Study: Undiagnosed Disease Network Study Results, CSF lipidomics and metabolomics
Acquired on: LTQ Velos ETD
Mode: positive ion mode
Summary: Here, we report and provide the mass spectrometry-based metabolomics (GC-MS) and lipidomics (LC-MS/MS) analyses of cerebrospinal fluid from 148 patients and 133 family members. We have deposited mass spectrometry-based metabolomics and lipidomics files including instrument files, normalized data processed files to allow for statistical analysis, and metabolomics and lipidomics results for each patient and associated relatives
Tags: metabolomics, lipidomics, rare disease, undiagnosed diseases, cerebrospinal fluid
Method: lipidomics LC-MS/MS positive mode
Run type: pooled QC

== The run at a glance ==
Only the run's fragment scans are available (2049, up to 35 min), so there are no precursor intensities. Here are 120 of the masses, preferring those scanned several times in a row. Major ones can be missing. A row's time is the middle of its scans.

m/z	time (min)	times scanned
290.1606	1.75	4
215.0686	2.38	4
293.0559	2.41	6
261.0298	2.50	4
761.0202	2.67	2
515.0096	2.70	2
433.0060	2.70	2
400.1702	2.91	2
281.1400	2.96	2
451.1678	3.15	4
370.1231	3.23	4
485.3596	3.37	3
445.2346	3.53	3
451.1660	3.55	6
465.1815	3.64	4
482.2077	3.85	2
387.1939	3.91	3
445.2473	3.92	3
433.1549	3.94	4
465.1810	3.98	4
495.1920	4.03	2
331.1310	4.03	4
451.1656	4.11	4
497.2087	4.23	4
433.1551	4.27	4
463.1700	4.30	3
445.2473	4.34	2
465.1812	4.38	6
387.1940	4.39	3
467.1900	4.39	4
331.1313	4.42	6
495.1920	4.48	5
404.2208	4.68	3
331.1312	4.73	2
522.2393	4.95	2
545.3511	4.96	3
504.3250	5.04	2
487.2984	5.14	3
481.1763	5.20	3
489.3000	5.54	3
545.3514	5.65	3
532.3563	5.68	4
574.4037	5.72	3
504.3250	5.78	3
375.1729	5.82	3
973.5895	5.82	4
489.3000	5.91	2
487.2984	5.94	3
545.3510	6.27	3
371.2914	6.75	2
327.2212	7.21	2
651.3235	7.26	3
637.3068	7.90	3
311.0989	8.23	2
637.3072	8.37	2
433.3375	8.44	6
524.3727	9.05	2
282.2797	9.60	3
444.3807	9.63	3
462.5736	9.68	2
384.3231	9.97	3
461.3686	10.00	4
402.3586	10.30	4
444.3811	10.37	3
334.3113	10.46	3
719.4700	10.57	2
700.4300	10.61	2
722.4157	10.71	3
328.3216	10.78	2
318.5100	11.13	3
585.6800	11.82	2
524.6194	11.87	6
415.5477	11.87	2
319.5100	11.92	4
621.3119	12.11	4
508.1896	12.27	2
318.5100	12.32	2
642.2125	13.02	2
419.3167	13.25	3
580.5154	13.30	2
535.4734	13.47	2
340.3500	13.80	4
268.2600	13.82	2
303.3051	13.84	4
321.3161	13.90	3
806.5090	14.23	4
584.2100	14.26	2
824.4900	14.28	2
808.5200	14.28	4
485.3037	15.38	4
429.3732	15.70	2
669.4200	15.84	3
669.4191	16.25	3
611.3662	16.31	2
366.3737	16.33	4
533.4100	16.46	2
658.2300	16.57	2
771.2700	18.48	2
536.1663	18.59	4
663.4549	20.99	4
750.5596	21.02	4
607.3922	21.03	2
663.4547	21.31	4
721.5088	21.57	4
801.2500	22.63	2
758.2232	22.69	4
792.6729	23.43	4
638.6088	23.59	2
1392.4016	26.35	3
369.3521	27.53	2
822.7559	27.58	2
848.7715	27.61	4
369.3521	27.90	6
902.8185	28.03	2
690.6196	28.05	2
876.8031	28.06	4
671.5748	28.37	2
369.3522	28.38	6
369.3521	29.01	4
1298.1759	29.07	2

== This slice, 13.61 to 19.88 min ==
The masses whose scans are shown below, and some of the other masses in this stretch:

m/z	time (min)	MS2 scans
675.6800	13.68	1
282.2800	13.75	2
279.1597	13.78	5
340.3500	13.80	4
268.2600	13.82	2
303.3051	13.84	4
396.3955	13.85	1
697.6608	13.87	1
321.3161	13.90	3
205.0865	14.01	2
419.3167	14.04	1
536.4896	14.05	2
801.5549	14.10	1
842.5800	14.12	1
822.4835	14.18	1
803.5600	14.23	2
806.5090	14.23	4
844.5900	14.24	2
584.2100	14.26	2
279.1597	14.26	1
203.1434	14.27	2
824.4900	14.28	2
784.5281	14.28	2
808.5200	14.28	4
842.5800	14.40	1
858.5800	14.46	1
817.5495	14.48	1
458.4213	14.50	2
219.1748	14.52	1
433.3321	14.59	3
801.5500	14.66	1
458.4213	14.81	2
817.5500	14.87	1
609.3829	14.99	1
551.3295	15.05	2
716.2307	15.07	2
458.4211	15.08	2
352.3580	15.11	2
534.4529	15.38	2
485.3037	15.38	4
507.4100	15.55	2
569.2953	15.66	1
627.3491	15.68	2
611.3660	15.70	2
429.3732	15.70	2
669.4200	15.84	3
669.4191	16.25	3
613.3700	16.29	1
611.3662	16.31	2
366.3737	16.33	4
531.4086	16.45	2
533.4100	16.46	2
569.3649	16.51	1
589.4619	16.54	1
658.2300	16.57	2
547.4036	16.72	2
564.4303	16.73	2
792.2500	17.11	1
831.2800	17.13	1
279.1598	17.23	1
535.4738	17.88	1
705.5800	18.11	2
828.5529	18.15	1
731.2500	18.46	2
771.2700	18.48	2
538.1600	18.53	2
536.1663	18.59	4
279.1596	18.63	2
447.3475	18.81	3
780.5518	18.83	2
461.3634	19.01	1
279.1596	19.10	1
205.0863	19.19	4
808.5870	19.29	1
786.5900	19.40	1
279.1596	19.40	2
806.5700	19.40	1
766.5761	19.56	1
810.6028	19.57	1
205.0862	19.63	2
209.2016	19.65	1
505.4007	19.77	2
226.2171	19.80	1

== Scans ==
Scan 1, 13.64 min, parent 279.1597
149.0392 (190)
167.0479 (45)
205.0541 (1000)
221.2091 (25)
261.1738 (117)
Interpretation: The ion is C16H23O4+. A better scan would help confirm this. Much of the strong signal is not assigned to this ion.

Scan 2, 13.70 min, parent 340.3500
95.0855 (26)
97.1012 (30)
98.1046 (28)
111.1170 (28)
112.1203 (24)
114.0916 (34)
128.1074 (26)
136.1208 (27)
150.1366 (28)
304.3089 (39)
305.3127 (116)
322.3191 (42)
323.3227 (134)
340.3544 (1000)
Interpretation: Losses from the precursor: NH3 to 323.3227, H2O + NH3 to 305.3127. Small ions: 128.1074 C7H14NO+, 114.0916 C6H12NO+, 111.1170 C8H15+, 97.1012 C7H13+, 95.0855 C7H11+.

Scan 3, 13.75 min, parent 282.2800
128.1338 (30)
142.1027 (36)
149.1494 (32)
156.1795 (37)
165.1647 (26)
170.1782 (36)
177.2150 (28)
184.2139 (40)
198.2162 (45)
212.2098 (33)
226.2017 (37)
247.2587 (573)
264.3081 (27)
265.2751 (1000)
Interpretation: Tentative composition C18H36NO+. A better scan would help confirm this.

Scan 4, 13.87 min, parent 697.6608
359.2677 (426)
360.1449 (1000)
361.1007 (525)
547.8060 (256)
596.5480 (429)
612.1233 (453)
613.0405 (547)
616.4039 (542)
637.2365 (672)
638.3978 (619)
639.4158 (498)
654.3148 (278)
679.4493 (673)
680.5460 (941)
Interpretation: The ion is C44H86N2NaO2+. Another ion of the same compound would help confirm this.

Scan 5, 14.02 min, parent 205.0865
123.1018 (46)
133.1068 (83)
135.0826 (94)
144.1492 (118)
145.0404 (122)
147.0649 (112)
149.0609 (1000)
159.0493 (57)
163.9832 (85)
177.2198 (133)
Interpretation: Tentative composition C12H13O3+. Estimated probability 0.63.
Fragment ions:
- 149.0609 C9H9O2+ loss of C3H4O

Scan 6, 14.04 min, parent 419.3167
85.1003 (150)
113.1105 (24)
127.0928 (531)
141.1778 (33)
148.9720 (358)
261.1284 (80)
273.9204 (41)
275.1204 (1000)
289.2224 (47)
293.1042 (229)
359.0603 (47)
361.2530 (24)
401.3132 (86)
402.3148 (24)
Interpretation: Tentative composition C26H43O4+. A better scan would help confirm this. Much of the strong signal is not assigned to this ion.

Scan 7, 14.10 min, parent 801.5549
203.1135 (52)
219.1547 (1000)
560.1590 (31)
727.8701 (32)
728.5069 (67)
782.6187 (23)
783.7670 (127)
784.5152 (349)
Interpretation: Tentative composition C48H73N4O6+. A better scan would help confirm this. Much of the strong signal is not assigned to this ion.

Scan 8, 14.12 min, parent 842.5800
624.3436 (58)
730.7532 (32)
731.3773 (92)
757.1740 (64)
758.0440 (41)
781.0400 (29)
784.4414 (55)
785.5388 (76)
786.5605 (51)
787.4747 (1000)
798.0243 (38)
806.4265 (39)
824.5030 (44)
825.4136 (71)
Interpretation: Tentative composition C50H76N5O6+. Another ion of the same compound would help confirm this. Much of the strong signal is not assigned to this ion.

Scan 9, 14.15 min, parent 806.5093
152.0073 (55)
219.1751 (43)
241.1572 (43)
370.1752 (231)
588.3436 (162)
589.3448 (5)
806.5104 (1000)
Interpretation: [M+Na]+ of C48H69N3O6; a weak lead is CC(C)Cc1cc(Cn2c(=O)n(Cc3cc(CC(C)C)c(O)c(C(C)(C)C)c3)c(=O)n(Cc3cc(CC(C)C)c(O)c(C(C)(C)C)c3)c2=O)cc(C(C)(C)C)c1O or something close to it. Estimated probability 0.51.
Fragment ions:
- 152.0073 C3H3N3NaO3+
- 219.1751 C15H23O+
- 241.1572 C15H22NaO+
- 370.1752 C18H25N3NaO4+
- 806.5104 C48H69N3NaO6+ (precursor)

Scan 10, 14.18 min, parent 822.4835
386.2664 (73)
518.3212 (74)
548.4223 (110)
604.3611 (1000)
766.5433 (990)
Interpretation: Elutes with scan 9, and together they fit one molecule, C48H69N3O6, as [M+Na]+ there and [M+K]+ here. So this ion is probably C48H69KN3O6+.

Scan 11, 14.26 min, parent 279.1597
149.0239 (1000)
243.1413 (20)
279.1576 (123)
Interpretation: Likely formula C16H22O4 ([M+H]+, ion C16H23O4+). Estimated probability 0.84.
Fragment ions:
- 149.0239 C8H5O3+
- 279.1576 C16H23O4+ (precursor)

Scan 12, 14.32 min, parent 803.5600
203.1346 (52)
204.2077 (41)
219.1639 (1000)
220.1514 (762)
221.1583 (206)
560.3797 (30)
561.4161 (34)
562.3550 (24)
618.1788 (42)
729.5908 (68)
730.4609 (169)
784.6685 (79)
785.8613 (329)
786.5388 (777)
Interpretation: Tentative composition C48H73N4O6+. What was isolated is the M+2 isotope of that ion.

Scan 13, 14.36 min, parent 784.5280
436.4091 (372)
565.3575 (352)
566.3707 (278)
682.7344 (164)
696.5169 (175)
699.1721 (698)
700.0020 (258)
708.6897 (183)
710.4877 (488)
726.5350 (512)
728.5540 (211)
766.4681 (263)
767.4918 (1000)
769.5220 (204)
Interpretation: This mass peaks at the same time as that of scan 9, and together they fit one molecule, C48H69N3O6, as [M+Na]+ there and [M+H]+ here. So this ion is probably C48H70N3O6+.

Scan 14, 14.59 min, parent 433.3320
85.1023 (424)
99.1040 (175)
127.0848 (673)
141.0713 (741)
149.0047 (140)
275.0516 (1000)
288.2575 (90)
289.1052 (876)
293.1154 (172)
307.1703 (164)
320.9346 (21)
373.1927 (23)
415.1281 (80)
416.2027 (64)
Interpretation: Tentative composition C27H45O4+. A better scan would help confirm this. Much of the strong signal is not assigned to this ion.

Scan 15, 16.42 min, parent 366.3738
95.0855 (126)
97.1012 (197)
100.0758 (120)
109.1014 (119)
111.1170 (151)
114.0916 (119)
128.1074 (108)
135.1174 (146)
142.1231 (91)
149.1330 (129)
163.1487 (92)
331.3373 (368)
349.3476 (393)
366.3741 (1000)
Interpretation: Likely formula C24H47NO ([M+H]+, ion C24H48NO+). Estimated probability 0.98.
Fragment ions:
- 95.0855 C7H11+
- 97.1012 C7H13+
- 100.0758 C5H10NO+
- 109.1014 C8H13+
- 111.1170 C8H15+
- 114.0916 C6H12NO+
- 128.1074 C7H14NO+
- 135.1174 C10H15+
- 142.1231 C8H16NO+
- 149.1330 C11H17+
- 163.1487 C12H19+
- 331.3373 C24H43+ loss of H2O + NH3
- 349.3476 C24H45O+ loss of NH3
- 366.3741 C24H48NO+ (precursor)

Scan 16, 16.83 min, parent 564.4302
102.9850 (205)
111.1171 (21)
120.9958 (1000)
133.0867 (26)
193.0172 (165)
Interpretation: The ion is C30H62NO6S+. Estimated probability 0.92.
Fragment ions:
- 102.9850 C3H3O2S+
- 120.9958 C3H5O3S+
- 193.0172 C6H9O5S+

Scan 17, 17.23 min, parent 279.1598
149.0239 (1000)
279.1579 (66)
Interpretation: Likely formula C16H22O4 ([M+H]+, ion C16H23O4+). Estimated probability 0.96.
Fragment ions:
- 149.0239 C8H5O3+
- 279.1579 C16H23O4+ (precursor)
Ranked candidates for C16H22O4 [M+H]+:
- Dibutyl phthalate, CCCCOC(=O)c1ccccc1C(=O)OCCCC 35%
- Diisobutyl phthalate, CC(C)COC(=O)c1ccccc1C(=O)OCC(C)C 7%
- Octyl hydrogen phthalate, CCCCCCCCOC(=O)c1ccccc1C(=O)O 6%
- not listed 52%

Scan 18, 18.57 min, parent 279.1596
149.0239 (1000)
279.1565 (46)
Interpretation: [M+H]+ of C16H22O4; a weak lead is Dibutyl phthalate, CCCCOC(=O)c1ccccc1C(=O)OCCCC or something close to it. Estimated probability 0.52.
Fragment ions:
- 149.0239 C8H5O3+
Ranked candidates for C16H22O4 [M+H]+:
- Dibutyl phthalate, CCCCOC(=O)c1ccccc1C(=O)OCCCC 36%
- Diisobutyl phthalate, CC(C)COC(=O)c1ccccc1C(=O)OCC(C)C 6%
- Octyl hydrogen phthalate, CCCCCCCCOC(=O)c1ccccc1C(=O)O 6%
- not listed 52%

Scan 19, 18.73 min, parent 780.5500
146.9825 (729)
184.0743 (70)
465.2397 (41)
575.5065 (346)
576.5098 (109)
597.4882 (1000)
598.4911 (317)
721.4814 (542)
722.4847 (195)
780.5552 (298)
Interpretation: A weak lead: PC 34:2, C42H80NO8P, [M+Na]+. Estimated probability 0.60.
Fragment ions:
- 146.9825 C2H5NaO4P+
- 465.2397 C23H39NaO6P+
- 575.5065 C37H67O4+
- 721.4814 C39H71NaO8P+ loss of C3H9N
- 780.5552 C42H80NNaO8P+ (precursor)

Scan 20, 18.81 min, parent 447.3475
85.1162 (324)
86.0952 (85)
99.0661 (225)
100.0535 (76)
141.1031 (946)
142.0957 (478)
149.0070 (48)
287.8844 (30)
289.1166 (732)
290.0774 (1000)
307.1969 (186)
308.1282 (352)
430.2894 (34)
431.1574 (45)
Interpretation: Tentative composition C28H47O4+. Much of the strong signal is not assigned to this ion.

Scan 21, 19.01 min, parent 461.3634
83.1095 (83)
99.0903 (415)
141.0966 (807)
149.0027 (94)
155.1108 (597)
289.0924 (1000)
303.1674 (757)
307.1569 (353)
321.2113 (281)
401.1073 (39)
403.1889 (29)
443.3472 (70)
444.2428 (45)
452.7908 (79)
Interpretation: The ion is C29H49O4+. A better scan would help confirm this. Much of the strong signal is not assigned to this ion.

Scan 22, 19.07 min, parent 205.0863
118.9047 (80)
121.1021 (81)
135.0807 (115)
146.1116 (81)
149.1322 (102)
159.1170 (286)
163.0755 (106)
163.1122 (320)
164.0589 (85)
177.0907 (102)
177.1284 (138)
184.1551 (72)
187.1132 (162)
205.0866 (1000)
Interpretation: Tentative composition C12H13O3+. A better scan would help confirm this.

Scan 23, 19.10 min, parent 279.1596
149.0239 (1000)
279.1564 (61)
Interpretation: Likely formula C16H22O4 ([M+H]+, ion C16H23O4+). Estimated probability 0.78.
Fragment ions:
- 149.0239 C8H5O3+
Ranked candidates for C16H22O4 [M+H]+:
- Dibutyl phthalate, CCCCOC(=O)c1ccccc1C(=O)OCCCC 30%
- Octyl hydrogen phthalate, CCCCCCCCOC(=O)c1ccccc1C(=O)O 7%
- Diisobutyl phthalate, CC(C)COC(=O)c1ccccc1C(=O)OCC(C)C 7%
- not listed 56%

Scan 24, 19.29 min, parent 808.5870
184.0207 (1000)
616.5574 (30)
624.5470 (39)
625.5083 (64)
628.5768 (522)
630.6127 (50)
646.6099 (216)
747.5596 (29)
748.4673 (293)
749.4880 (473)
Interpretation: Tentative composition C46H83NO8P+.

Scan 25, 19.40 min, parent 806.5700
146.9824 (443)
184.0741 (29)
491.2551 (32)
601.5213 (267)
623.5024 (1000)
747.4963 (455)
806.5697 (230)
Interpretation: Tentative composition C44H82NNaO8P+. A better scan would help confirm this. Estimated probability 0.72.
Fragment ions:
- 146.9824 C2H5NaO4P+
- 601.5213 C39H69O4+
- 747.4963 C41H73NaO8P+ loss of C3H9N
- 806.5697 C44H82NNaO8P+ (precursor)

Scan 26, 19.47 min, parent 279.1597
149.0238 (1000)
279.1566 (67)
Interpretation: [M+H]+ of C16H22O4; a weak lead is Dibutyl phthalate, CCCCOC(=O)c1ccccc1C(=O)OCCCC or something close to it. Estimated probability 0.52.
Fragment ions:
- 149.0238 C8H5O3+
- 279.1566 C16H23O4+ (precursor)

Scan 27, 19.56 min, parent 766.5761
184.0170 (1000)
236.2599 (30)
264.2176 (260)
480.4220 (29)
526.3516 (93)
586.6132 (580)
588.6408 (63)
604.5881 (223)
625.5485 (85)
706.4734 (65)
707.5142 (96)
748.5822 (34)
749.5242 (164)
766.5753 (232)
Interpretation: Tentative composition C44H81NO7P+. Estimated probability 0.61.
Fragment ions:
- 184.0170 C7H7NO3P+
- 264.2176 C13H30NO4+
- 766.5753 C44H81NO7P+ (precursor)

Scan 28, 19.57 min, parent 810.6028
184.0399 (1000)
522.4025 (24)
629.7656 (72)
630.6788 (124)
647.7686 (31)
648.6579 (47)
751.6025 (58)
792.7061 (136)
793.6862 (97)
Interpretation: Likely the lipid PC 38:4 (C46H84NO8P, [M+H]+). A better scan would help confirm this. Estimated probability 0.79.
Fragment ions:
- 184.0399 C11H6NO2+
- 751.6025 C45H84O6P+ loss of CHNO2

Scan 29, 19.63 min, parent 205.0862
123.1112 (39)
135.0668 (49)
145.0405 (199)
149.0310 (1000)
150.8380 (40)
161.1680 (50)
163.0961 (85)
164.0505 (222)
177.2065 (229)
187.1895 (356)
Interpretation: Tentative composition C12H13O3+. A better scan would help confirm this. Much of the strong signal is not assigned to this ion.

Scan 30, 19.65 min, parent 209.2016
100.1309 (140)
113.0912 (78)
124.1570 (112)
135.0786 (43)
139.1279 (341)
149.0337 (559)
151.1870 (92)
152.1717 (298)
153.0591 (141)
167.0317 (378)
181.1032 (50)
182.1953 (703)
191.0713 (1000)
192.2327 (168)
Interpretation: The ion is C13H25N2+. A better scan would help confirm this. Much of the strong signal is not assigned to this ion.

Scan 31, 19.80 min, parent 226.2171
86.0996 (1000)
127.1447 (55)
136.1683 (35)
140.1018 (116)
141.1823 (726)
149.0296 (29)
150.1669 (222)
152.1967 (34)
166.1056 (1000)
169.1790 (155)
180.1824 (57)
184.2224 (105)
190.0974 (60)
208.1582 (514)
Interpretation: Tentative composition C14H28NO+. A better scan would help confirm this. Much of the strong signal is not assigned to this ion.

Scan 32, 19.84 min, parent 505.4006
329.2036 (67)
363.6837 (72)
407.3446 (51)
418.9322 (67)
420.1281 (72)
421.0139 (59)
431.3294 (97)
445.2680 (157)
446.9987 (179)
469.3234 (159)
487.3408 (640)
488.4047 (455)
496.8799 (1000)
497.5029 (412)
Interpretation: Tentative composition C30H53N2O4+. A better scan would help confirm this. Much of the strong signal is not assigned to this ion.

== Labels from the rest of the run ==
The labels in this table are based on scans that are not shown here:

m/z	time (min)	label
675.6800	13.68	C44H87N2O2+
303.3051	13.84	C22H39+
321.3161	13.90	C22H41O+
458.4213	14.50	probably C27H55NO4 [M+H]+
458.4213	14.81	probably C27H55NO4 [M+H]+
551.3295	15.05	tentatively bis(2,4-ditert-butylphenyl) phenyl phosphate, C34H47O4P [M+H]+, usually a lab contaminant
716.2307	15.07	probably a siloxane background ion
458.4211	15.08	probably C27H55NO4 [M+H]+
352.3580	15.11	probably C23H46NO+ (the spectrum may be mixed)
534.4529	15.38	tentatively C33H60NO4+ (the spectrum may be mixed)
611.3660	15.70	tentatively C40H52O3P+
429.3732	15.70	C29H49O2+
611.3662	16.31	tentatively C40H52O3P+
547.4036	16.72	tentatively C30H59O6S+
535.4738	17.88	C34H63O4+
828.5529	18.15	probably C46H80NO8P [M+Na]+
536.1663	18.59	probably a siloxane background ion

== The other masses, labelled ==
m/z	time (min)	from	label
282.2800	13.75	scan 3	tentatively C18H36NO+
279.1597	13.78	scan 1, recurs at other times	probably C16H23O4+ (the spectrum may be mixed) (perhaps background, or a peak's tail)
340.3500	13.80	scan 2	unassigned
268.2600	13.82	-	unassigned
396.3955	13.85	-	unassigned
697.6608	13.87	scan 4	probably C44H86N2NaO2+
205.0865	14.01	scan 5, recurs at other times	tentatively C12H13O3+ (perhaps background, or a peak's tail)
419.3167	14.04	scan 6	tentatively C26H43O4+ (the spectrum may be mixed)
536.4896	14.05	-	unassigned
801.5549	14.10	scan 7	tentatively C48H73N4O6+ (the spectrum may be mixed)
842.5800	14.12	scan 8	tentatively C50H76N5O6+ (the spectrum may be mixed)
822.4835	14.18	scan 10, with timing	probably [M+K]+ of the molecule that gives 806.5090 (C48H69N3O6), usually a lab contaminant
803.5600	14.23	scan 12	perhaps an isotope peak of C48H73N4O6+
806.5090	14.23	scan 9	tentatively CC(C)Cc1cc(Cn2c(=O)n(Cc3cc(CC(C)C)c(O)c(C(C)(C)C)c3)c(=O)n(Cc3cc(CC(C)C)c(O)c(C(C)(C)C)c3)c2=O)cc(C(C)(C)C)c1O or an isomer, C48H69N3O6 [M+Na]+, usually a lab contaminant
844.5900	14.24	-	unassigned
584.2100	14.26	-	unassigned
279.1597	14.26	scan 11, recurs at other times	probably C16H22O4 [M+H]+ (perhaps background, or a peak's tail)
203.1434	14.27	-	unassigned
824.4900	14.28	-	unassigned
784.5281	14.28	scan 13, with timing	probably [M+H]+ of the molecule that gives 806.5090 (C48H69N3O6), usually a lab contaminant
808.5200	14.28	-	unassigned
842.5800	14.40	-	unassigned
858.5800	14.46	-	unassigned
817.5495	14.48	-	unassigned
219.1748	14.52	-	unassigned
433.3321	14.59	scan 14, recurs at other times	tentatively C27H45O4+ (the spectrum may be mixed) (perhaps background, or a peak's tail)
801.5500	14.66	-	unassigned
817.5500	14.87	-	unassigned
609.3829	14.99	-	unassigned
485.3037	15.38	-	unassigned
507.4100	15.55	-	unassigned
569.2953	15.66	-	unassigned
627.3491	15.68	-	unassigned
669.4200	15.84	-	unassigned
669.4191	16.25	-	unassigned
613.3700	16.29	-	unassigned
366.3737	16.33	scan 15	probably C24H47NO [M+H]+
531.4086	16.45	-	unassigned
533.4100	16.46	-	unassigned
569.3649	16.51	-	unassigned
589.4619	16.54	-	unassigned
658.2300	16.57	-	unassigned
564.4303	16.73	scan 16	C30H62NO6S+
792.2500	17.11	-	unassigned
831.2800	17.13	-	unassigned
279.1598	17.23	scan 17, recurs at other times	probably C16H22O4 [M+H]+ (perhaps background, or a peak's tail)
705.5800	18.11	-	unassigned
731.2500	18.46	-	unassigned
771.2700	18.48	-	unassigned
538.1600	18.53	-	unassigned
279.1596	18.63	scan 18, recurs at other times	tentatively Dibutyl phthalate or an isomer, C16H22O4 [M+H]+, usually a lab contaminant (perhaps background, or a peak's tail)
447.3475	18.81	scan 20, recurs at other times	tentatively C28H47O4+ (the spectrum may be mixed) (perhaps background, or a peak's tail)
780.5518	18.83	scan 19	tentatively PC 34:2, C42H80NO8P [M+Na]+
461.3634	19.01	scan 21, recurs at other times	probably C29H49O4+ (the spectrum may be mixed) (perhaps background, or a peak's tail)
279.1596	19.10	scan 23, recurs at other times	probably C16H22O4 [M+H]+ (perhaps background, or a peak's tail)
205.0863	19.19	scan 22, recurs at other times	tentatively C12H13O3+ (perhaps background, or a peak's tail)
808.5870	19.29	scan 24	tentatively C46H83NO8P+
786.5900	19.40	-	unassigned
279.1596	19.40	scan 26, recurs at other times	tentatively Dibutyl phthalate or an isomer, C16H22O4 [M+H]+, usually a lab contaminant (perhaps background, or a peak's tail)
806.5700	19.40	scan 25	tentatively C44H82NNaO8P+
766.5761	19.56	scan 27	tentatively C44H81NO7P+
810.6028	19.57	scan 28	likely PC 38:4, C46H84NO8P [M+H]+
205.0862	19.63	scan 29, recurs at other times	tentatively C12H13O3+ (the spectrum may be mixed) (perhaps background, or a peak's tail)
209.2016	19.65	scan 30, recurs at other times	probably C13H25N2+ (the spectrum may be mixed) (perhaps background, or a peak's tail)
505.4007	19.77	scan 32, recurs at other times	tentatively C30H53N2O4+ (the spectrum may be mixed) (perhaps background, or a peak's tail)
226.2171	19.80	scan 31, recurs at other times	tentatively C14H28NO+ (the spectrum may be mixed) (perhaps background, or a peak's tail)

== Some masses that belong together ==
- At 14.23 min, 3 masses probably come from one molecule, tentatively CC(C)Cc1cc(Cn2c(=O)n(Cc3cc(CC(C)C)c(O)c(C(C)(C)C)c3)c(=O)n(Cc3cc(CC(C)C)c(O)c(C(C)(C)C)c3)c2=O)cc(C(C)(C)C)c1O or an isomer (C48H69N3O6), usually a lab contaminant: 806.5090 [M+Na]+, 784.5281 [M+H]+ and 822.4835 [M+K]+.